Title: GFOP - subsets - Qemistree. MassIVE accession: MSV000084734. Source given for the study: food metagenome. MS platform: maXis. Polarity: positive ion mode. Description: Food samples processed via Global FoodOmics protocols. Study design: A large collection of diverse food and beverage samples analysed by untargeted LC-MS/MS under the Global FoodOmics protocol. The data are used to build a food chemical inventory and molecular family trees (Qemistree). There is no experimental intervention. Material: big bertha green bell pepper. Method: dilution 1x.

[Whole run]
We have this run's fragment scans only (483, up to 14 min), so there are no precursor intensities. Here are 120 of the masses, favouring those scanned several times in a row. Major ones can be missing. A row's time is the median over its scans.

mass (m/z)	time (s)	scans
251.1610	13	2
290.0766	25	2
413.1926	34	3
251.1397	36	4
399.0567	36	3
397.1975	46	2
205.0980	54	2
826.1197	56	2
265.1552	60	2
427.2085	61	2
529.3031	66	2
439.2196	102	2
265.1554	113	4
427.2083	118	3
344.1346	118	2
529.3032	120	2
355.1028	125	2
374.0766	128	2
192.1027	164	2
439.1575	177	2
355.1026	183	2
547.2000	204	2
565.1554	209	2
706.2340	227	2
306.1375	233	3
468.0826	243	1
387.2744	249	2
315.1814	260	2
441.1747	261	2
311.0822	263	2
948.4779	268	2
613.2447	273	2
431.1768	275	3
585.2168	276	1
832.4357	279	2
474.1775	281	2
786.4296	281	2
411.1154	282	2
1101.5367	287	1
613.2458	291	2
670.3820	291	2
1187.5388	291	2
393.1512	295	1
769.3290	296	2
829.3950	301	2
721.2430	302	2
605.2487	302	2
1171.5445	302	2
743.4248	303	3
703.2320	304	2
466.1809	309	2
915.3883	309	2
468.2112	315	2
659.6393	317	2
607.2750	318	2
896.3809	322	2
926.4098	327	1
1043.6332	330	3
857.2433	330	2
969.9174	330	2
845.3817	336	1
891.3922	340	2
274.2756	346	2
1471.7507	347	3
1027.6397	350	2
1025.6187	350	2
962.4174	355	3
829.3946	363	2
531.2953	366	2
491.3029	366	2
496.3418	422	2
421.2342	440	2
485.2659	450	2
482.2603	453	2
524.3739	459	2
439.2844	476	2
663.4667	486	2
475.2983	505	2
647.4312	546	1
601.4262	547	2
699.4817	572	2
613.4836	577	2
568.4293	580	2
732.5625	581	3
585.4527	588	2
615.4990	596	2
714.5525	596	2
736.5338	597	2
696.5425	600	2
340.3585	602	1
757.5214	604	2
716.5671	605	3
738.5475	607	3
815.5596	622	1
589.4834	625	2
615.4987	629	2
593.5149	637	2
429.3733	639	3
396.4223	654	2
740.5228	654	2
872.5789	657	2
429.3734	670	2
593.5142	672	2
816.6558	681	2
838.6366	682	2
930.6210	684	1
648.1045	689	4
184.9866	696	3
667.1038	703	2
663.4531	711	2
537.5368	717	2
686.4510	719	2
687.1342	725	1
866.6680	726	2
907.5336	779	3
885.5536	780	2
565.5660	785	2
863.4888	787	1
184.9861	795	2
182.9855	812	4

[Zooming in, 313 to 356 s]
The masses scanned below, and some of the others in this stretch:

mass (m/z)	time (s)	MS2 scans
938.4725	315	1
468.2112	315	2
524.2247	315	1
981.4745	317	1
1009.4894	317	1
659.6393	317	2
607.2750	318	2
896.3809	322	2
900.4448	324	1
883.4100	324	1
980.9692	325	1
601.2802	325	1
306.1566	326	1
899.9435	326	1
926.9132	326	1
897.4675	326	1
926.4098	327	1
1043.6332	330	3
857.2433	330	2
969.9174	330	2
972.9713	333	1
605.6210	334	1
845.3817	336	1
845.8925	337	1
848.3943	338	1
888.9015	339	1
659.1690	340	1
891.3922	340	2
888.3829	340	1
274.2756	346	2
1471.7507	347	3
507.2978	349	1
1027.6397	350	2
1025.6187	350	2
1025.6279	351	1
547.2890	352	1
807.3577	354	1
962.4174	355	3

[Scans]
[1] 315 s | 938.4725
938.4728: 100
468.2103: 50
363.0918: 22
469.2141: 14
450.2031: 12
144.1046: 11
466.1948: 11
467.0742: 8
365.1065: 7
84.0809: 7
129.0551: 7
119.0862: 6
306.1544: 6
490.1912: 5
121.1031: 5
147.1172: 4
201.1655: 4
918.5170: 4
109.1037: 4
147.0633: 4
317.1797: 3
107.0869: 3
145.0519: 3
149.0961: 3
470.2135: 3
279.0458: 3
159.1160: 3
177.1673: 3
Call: By mass alone: 147.1172 C11H15+, 119.0862 C9H11+, 84.0809 C5H10N+. No formula scored well. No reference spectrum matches.

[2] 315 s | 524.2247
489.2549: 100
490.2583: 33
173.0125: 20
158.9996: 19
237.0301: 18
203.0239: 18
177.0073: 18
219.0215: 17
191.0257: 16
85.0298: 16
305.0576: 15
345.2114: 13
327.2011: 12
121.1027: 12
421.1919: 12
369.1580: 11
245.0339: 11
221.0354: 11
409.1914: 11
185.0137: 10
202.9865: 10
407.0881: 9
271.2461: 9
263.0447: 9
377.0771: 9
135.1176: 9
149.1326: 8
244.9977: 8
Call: By mass alone: 149.1326 C11H17+, 135.1176 C10H15+. No formula scored well. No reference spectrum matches.

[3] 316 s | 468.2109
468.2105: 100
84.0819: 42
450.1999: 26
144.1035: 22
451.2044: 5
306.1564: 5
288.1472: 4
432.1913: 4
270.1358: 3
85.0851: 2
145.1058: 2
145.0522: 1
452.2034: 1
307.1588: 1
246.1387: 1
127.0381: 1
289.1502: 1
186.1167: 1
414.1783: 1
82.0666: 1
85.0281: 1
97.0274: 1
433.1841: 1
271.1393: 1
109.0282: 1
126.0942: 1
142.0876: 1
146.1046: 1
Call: Best ion formula, uncertain: C19H34NO12+.
Fragment ions: 84.0819 C5H10N+; 270.1358 C13H20NO5+ (C6H14O7 lost); 306.1564 C13H24NO7+ (C6H10O5 lost); 450.1999 C19H32NO11+ (H2O lost); 468.2105 C19H34NO12+ (precursor)

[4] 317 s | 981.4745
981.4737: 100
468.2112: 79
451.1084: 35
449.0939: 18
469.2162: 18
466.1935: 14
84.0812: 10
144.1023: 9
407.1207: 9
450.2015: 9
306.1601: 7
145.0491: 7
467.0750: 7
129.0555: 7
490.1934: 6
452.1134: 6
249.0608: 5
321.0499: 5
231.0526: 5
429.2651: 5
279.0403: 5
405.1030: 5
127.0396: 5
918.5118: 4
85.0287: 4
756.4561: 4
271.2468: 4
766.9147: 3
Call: By mass alone: 129.0555 C6H9O3+, 85.0287 C4H5O2+, 84.0812 C5H10N+. No formula scored well. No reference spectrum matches.

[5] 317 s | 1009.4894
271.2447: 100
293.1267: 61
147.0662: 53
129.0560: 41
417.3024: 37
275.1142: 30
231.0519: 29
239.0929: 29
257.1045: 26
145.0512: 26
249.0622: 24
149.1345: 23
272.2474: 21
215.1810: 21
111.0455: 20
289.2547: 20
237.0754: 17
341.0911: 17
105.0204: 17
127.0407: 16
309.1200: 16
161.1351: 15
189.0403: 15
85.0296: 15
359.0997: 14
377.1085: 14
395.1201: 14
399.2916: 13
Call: [M+H]+ of C47H76O23; probably Nicotianoside IV, C=CC(C)(CCC=C(C)CCC=C(C)CCC=C(C)COC1OC(CO)C(OC2OC(C)C(O)C(O)C2O)C(O)C1O)OC1OC(COC(=O)CC(=O)O)C(OC2OC(C)C(O)C(O)C2O)C(O)C1O or a near isomer. Class: Prenol lipids.
Structure candidates for C47H76O23 [M+H]+, most likely first: Nicotianoside IV, C=CC(C)(CCC=C(C)CCC=C(C)CCC=C(C)COC1OC(CO)C(OC2OC(C)C(O)C(O)C2O)C(O)C1O)OC1OC(COC(=O)CC(=O)O)C(OC2OC(C)C(O)C(O)C2O)C(O)C1O, p=0.33; C=CC(C)(CCC=C(C)CCC=C(C)CCC=C(C)COC1OC(COC(=O)CC(=O)O)C(OC2OC(C)C(O)C(O)C2O)C(O)C1O)OC1OC(CO)C(OC2OC(C)C(O)C(O)C2O)C(O)C1O, p=0.12; something else, p=0.55
Fragment ions: 85.0296 C4H5O2+; 129.0560 C6H9O3+; 147.0662 C6H11O4+; 189.0403 C7H9O6+; 215.1810 C16H23+; 231.0519 C9H11O7+; 237.0754 C12H13O5+; 239.0929 C12H15O5+; 249.0622 C9H13O8+; 271.2447 C20H31+; 275.1142 C12H19O7+; 289.2547 C20H33O+; 309.1200 C12H21O9+; 359.0997 C15H19O10+; 377.1085 C15H21O11+; 395.1201 C15H23O12+; 399.2916 C26H39O3+; 417.3024 C26H41O4+

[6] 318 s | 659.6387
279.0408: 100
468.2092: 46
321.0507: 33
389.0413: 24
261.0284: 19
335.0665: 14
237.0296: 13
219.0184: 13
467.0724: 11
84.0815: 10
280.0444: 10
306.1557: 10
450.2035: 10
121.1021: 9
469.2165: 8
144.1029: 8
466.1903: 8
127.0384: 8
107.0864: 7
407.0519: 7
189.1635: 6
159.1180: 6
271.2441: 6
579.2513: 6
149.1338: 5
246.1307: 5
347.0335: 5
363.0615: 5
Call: By mass alone: 159.1180 C12H15+, 149.1338 C11H17+, 144.1029 C7H14NO2+, 121.1021 C9H13+, 107.0864 C8H11+, 84.0815 C5H10N+. No formula scored well. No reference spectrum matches.

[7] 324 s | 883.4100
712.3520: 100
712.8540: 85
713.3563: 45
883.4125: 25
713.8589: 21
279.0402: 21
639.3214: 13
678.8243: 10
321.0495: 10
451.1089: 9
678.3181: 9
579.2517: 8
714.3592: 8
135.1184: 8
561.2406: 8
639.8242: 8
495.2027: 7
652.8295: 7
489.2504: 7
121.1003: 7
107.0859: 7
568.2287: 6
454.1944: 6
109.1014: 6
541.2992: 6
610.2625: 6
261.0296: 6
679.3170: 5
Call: By mass alone: 109.1014 C8H13+, 107.0859 C8H11+. No formula scored well. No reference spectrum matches.

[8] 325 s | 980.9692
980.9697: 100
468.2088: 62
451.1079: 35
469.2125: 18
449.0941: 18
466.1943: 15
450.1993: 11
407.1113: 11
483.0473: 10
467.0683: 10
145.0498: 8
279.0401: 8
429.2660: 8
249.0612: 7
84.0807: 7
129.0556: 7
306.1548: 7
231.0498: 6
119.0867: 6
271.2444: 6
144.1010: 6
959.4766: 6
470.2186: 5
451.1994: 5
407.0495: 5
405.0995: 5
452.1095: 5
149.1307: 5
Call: By mass alone: 129.0556 C6H9O3+, 119.0867 C9H11+, 84.0807 C5H10N+. No formula scored well. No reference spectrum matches.

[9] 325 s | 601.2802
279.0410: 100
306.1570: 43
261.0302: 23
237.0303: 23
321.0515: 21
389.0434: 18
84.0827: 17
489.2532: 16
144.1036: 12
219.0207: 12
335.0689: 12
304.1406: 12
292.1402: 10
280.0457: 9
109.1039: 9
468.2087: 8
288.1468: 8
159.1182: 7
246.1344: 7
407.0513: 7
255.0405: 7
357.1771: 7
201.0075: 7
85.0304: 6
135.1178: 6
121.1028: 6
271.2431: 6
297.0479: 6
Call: By mass alone: 159.1182 C12H15+, 135.1178 C10H15+. No formula scored well. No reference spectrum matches.

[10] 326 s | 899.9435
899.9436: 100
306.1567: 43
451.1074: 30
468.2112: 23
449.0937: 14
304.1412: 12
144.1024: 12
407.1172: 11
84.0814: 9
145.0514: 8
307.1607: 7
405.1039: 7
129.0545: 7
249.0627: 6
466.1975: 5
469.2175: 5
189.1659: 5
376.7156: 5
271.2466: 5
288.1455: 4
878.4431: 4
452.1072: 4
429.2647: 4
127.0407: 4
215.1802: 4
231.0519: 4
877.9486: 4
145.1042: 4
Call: By mass alone: 84.0814 C5H10N+. Possible markers: 84.0814 (lysine or pipecolate immonium). No formula scored well. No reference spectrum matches.

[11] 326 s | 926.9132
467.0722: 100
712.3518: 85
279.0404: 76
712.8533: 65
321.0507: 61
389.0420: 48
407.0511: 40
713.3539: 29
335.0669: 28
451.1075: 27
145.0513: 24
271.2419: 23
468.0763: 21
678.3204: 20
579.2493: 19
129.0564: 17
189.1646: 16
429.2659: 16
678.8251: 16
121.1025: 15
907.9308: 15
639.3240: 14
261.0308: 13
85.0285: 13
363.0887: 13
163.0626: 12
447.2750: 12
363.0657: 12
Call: By mass alone: 121.1025 C9H13+, 85.0285 C4H5O2+. No formula scored well. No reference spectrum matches.

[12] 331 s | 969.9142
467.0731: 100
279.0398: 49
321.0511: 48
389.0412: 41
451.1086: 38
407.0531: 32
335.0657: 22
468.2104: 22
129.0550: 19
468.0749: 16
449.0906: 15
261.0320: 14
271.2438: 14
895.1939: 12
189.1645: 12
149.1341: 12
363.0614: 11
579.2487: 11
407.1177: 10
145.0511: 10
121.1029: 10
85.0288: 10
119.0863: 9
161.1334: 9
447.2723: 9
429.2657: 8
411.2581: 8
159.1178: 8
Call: By mass alone: 161.1334 C12H17+, 159.1178 C12H15+, 119.0863 C9H11+, 85.0288 C4H5O2+. No formula scored well. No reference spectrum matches.

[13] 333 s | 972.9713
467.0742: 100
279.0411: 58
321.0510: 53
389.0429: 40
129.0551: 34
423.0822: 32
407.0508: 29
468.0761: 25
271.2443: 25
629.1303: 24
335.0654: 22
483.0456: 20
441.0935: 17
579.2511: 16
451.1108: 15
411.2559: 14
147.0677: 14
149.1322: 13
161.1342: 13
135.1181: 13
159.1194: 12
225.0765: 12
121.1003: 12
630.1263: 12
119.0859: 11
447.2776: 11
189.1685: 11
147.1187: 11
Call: By mass alone: 149.1322 C11H17+, 135.1181 C10H15+, 119.0859 C9H11+. No formula scored well. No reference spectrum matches.

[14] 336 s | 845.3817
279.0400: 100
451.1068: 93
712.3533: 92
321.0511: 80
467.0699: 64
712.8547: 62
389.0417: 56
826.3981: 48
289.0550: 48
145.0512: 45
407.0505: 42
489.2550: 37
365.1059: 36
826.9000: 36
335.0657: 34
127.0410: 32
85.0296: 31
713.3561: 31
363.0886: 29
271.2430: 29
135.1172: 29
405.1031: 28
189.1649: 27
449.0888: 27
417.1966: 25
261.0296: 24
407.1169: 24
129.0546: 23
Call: By mass alone: 135.1172 C10H15+, 85.0296 C4H5O2+. No formula scored well. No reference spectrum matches.

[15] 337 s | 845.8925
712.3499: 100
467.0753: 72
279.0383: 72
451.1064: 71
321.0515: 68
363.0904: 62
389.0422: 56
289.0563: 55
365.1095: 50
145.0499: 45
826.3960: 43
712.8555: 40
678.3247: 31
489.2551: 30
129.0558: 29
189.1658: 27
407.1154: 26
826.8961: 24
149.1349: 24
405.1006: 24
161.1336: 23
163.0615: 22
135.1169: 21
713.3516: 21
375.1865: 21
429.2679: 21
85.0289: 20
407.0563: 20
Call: By mass alone: 161.1336 C12H17+, 135.1169 C10H15+, 129.0558 C6H9O3+, 85.0289 C4H5O2+. No formula scored well. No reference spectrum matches.

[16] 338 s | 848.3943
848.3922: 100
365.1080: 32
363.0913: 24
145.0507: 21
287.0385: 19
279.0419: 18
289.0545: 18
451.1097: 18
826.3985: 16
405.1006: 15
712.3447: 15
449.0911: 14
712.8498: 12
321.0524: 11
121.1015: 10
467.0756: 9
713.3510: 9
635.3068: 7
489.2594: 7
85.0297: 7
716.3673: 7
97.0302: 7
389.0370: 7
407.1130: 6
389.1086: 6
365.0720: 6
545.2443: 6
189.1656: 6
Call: Best ion formula, uncertain: C39H62NO19+.
Fragment ions: 85.0297 C4H5O2+; 121.1015 C9H13+; 145.0507 C6H9O4+; 189.1656 C14H21+; 289.0545 C11H13O9+; 363.0913 C14H19O11+; 365.0720 C13H17O12+; 365.1080 C14H21O11+; 389.1086 C16H21O11+; 407.1130 C23H19O7+; 451.1097 C17H23O14+; 489.2594 C23H39NO10+•; 545.2443 C22H41O15+; 635.3068 C33H47O12+; 712.3447 C31H54NO17+ (C8H8O2 lost); 713.3510 C31H55NO17+•; 848.3922 C39H62NO19+ (precursor)

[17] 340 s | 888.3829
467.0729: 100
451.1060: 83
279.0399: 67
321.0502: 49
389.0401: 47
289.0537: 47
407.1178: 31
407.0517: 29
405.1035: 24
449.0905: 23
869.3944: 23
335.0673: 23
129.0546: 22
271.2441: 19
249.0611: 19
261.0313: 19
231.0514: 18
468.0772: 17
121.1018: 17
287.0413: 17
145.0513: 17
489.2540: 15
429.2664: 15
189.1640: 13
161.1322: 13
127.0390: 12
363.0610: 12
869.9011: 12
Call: By mass alone: 161.1322 C12H17+, 121.1018 C9H13+. No formula scored well. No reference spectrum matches.

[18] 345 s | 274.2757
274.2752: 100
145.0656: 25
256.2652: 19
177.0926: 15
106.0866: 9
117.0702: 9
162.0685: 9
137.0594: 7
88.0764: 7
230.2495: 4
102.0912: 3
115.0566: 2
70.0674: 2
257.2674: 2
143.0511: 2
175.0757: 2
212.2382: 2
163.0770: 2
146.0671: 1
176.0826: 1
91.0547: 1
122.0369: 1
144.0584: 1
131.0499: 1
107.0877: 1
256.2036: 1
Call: Composition C16H36NO2+; not identified further.

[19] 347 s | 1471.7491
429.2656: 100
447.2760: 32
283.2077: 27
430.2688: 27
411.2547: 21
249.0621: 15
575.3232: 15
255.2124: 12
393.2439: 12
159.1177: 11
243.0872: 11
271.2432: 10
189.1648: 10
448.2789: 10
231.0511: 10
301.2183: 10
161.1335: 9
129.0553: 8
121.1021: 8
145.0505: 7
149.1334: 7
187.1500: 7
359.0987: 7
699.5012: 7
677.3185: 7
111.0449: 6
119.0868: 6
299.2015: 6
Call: By mass alone: 161.1335 C12H17+, 159.1177 C12H15+, 149.1334 C11H17+, 121.1021 C9H13+, 119.0868 C9H11+, 111.0449 C6H7O2+. No formula scored well. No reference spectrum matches.

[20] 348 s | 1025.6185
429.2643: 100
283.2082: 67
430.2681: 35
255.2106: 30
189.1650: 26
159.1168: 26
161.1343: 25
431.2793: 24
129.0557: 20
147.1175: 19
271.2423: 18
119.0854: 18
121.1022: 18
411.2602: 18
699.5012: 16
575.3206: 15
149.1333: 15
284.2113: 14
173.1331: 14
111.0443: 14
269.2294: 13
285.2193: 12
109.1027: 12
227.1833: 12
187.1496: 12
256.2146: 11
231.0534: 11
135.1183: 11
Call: By mass alone: 173.1331 C13H17+, 159.1168 C12H15+, 149.1333 C11H17+, 147.1175 C11H15+, 129.0557 C6H9O3+, 121.1022 C9H13+, 119.0854 C9H11+. No formula scored well. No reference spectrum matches.

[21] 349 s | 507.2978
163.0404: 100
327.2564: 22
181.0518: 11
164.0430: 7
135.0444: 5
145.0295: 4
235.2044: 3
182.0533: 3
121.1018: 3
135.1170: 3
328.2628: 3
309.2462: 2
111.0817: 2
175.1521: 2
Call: Composition C28H43O8+; not identified further.
Fragment ions: 135.0444 C8H7O2+; 145.0295 C9H5O2+; 163.0404 C9H7O3+

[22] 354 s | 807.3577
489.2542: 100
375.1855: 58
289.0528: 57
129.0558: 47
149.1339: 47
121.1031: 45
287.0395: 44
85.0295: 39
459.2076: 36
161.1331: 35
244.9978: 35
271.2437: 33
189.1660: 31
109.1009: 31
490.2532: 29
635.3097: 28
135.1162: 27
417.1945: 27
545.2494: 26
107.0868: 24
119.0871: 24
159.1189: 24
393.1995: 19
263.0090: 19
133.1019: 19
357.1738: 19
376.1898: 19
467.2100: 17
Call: By mass alone: 161.1331 C12H17+, 149.1339 C11H17+, 133.1019 C10H13+, 129.0558 C6H9O3+, 109.1009 C8H13+, 107.0868 C8H11+, 85.0295 C4H5O2+. No formula scored well. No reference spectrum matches.

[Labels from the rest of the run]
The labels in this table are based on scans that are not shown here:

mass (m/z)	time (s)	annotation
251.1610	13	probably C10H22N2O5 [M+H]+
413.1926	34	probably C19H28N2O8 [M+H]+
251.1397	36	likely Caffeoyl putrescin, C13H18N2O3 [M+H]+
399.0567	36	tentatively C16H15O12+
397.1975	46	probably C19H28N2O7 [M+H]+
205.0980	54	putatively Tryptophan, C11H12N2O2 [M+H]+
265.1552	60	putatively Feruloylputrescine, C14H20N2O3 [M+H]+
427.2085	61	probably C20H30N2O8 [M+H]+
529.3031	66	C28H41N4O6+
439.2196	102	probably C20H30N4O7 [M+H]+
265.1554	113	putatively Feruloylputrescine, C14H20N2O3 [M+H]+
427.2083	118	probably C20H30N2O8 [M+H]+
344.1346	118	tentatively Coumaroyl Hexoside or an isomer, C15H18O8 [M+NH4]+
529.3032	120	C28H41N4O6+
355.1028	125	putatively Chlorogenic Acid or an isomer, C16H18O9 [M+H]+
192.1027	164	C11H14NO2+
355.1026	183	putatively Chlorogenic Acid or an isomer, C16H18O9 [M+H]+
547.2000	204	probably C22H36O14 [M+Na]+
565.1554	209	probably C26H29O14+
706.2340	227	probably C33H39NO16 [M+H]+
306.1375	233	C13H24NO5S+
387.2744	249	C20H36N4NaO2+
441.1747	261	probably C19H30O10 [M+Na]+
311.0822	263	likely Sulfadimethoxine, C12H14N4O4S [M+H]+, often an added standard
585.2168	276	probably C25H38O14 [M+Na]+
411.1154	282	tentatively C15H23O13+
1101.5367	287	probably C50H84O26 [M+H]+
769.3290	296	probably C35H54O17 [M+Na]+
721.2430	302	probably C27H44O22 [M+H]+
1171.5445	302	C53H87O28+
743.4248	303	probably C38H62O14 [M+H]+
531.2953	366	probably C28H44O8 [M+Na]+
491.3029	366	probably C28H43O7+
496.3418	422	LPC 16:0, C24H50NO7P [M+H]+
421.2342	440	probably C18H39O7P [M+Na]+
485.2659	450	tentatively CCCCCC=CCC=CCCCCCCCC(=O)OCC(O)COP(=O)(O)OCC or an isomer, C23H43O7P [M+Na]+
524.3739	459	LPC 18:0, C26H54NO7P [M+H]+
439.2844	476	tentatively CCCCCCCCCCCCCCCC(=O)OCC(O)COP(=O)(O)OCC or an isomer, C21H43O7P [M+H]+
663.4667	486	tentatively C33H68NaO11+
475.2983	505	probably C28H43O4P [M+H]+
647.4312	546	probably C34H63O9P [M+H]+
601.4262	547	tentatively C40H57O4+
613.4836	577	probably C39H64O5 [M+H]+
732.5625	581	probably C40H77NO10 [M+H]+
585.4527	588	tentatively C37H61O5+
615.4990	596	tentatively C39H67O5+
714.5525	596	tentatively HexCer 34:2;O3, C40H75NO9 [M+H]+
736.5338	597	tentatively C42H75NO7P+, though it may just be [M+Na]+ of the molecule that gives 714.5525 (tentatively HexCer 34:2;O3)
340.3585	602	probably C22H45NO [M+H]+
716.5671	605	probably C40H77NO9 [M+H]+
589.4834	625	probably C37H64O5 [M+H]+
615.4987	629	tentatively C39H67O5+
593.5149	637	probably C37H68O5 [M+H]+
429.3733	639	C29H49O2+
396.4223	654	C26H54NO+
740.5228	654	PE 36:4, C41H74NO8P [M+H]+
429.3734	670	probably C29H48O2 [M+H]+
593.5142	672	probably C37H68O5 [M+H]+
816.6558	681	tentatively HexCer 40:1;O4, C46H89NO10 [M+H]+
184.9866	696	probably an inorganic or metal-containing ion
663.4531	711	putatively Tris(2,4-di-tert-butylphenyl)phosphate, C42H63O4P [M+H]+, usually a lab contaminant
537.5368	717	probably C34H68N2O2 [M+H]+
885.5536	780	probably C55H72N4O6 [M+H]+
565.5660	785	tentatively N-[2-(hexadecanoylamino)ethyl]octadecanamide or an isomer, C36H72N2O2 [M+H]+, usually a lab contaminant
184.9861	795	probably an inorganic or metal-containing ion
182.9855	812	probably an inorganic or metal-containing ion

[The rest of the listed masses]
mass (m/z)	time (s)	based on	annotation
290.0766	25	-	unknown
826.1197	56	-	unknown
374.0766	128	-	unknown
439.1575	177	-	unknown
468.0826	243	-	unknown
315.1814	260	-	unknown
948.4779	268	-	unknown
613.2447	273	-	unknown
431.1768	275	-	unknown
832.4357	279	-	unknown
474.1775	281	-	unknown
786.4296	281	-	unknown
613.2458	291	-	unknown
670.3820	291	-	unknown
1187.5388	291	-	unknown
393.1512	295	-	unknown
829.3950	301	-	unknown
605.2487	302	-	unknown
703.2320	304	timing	probably [M+H-H2O]+ of the molecule that gives 721.2430 (C27H44O22)
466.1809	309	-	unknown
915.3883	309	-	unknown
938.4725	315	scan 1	unknown
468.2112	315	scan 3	tentatively C19H34NO12+
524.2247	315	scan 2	unknown
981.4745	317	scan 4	unknown
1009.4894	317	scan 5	likely Nicotianoside IV or an isomer, C47H76O23 [M+H]+
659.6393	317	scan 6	unknown
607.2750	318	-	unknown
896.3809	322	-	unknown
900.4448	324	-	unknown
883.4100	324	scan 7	unknown
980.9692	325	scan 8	unknown
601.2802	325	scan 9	unknown
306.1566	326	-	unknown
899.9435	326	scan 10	unknown
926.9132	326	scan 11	unknown
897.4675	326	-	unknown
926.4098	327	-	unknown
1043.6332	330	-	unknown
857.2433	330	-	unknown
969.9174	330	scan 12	unknown
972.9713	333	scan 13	unknown
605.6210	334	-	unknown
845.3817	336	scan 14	unknown
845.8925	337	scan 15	unknown
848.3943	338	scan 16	tentatively C39H62NO19+
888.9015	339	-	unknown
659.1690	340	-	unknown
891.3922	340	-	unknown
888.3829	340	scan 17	unknown
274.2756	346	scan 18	probably C16H36NO2+
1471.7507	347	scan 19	unknown
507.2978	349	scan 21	C28H43O8+
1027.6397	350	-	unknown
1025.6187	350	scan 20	unknown
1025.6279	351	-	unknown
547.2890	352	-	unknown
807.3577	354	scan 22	unknown
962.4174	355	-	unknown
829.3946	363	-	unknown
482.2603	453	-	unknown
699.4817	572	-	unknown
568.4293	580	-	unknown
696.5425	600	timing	probably [M+H-H2O]+ of the molecule that gives 714.5525 (tentatively HexCer 34:2;O3)
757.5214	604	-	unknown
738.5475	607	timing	probably [M+Na]+ of the molecule that gives 716.5671 (C40H77NO9)
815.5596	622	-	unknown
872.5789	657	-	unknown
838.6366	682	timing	probably [M+Na]+ of the molecule that gives 816.6558 (tentatively HexCer 40:1;O4)
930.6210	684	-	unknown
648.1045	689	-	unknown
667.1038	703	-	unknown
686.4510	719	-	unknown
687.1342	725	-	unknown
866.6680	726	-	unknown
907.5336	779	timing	probably [M+Na]+ of the molecule that gives 885.5536 (C55H72N4O6)
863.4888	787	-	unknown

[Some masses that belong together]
- At 302 s, 2 masses probably come from one molecule, C27H44O22: 721.2430 [M+H]+ and 703.2320 [M+H-H2O]+.
- At 596 s, 2 masses probably come from one molecule, tentatively HexCer 34:2;O3 (C40H75NO9): 714.5525 [M+H]+ and 696.5425 [M+H-H2O]+.
- At 605 s, 2 masses probably come from one molecule, C40H77NO9: 716.5671 [M+H]+ and 738.5475 [M+Na]+.
- At 681 s, 2 masses probably come from one molecule, tentatively HexCer 40:1;O4 (C46H89NO10): 816.6558 [M+H]+ and 838.6366 [M+Na]+.
- At 780 s, 2 masses probably come from one molecule, C55H72N4O6: 885.5536 [M+H]+ and 907.5336 [M+Na]+.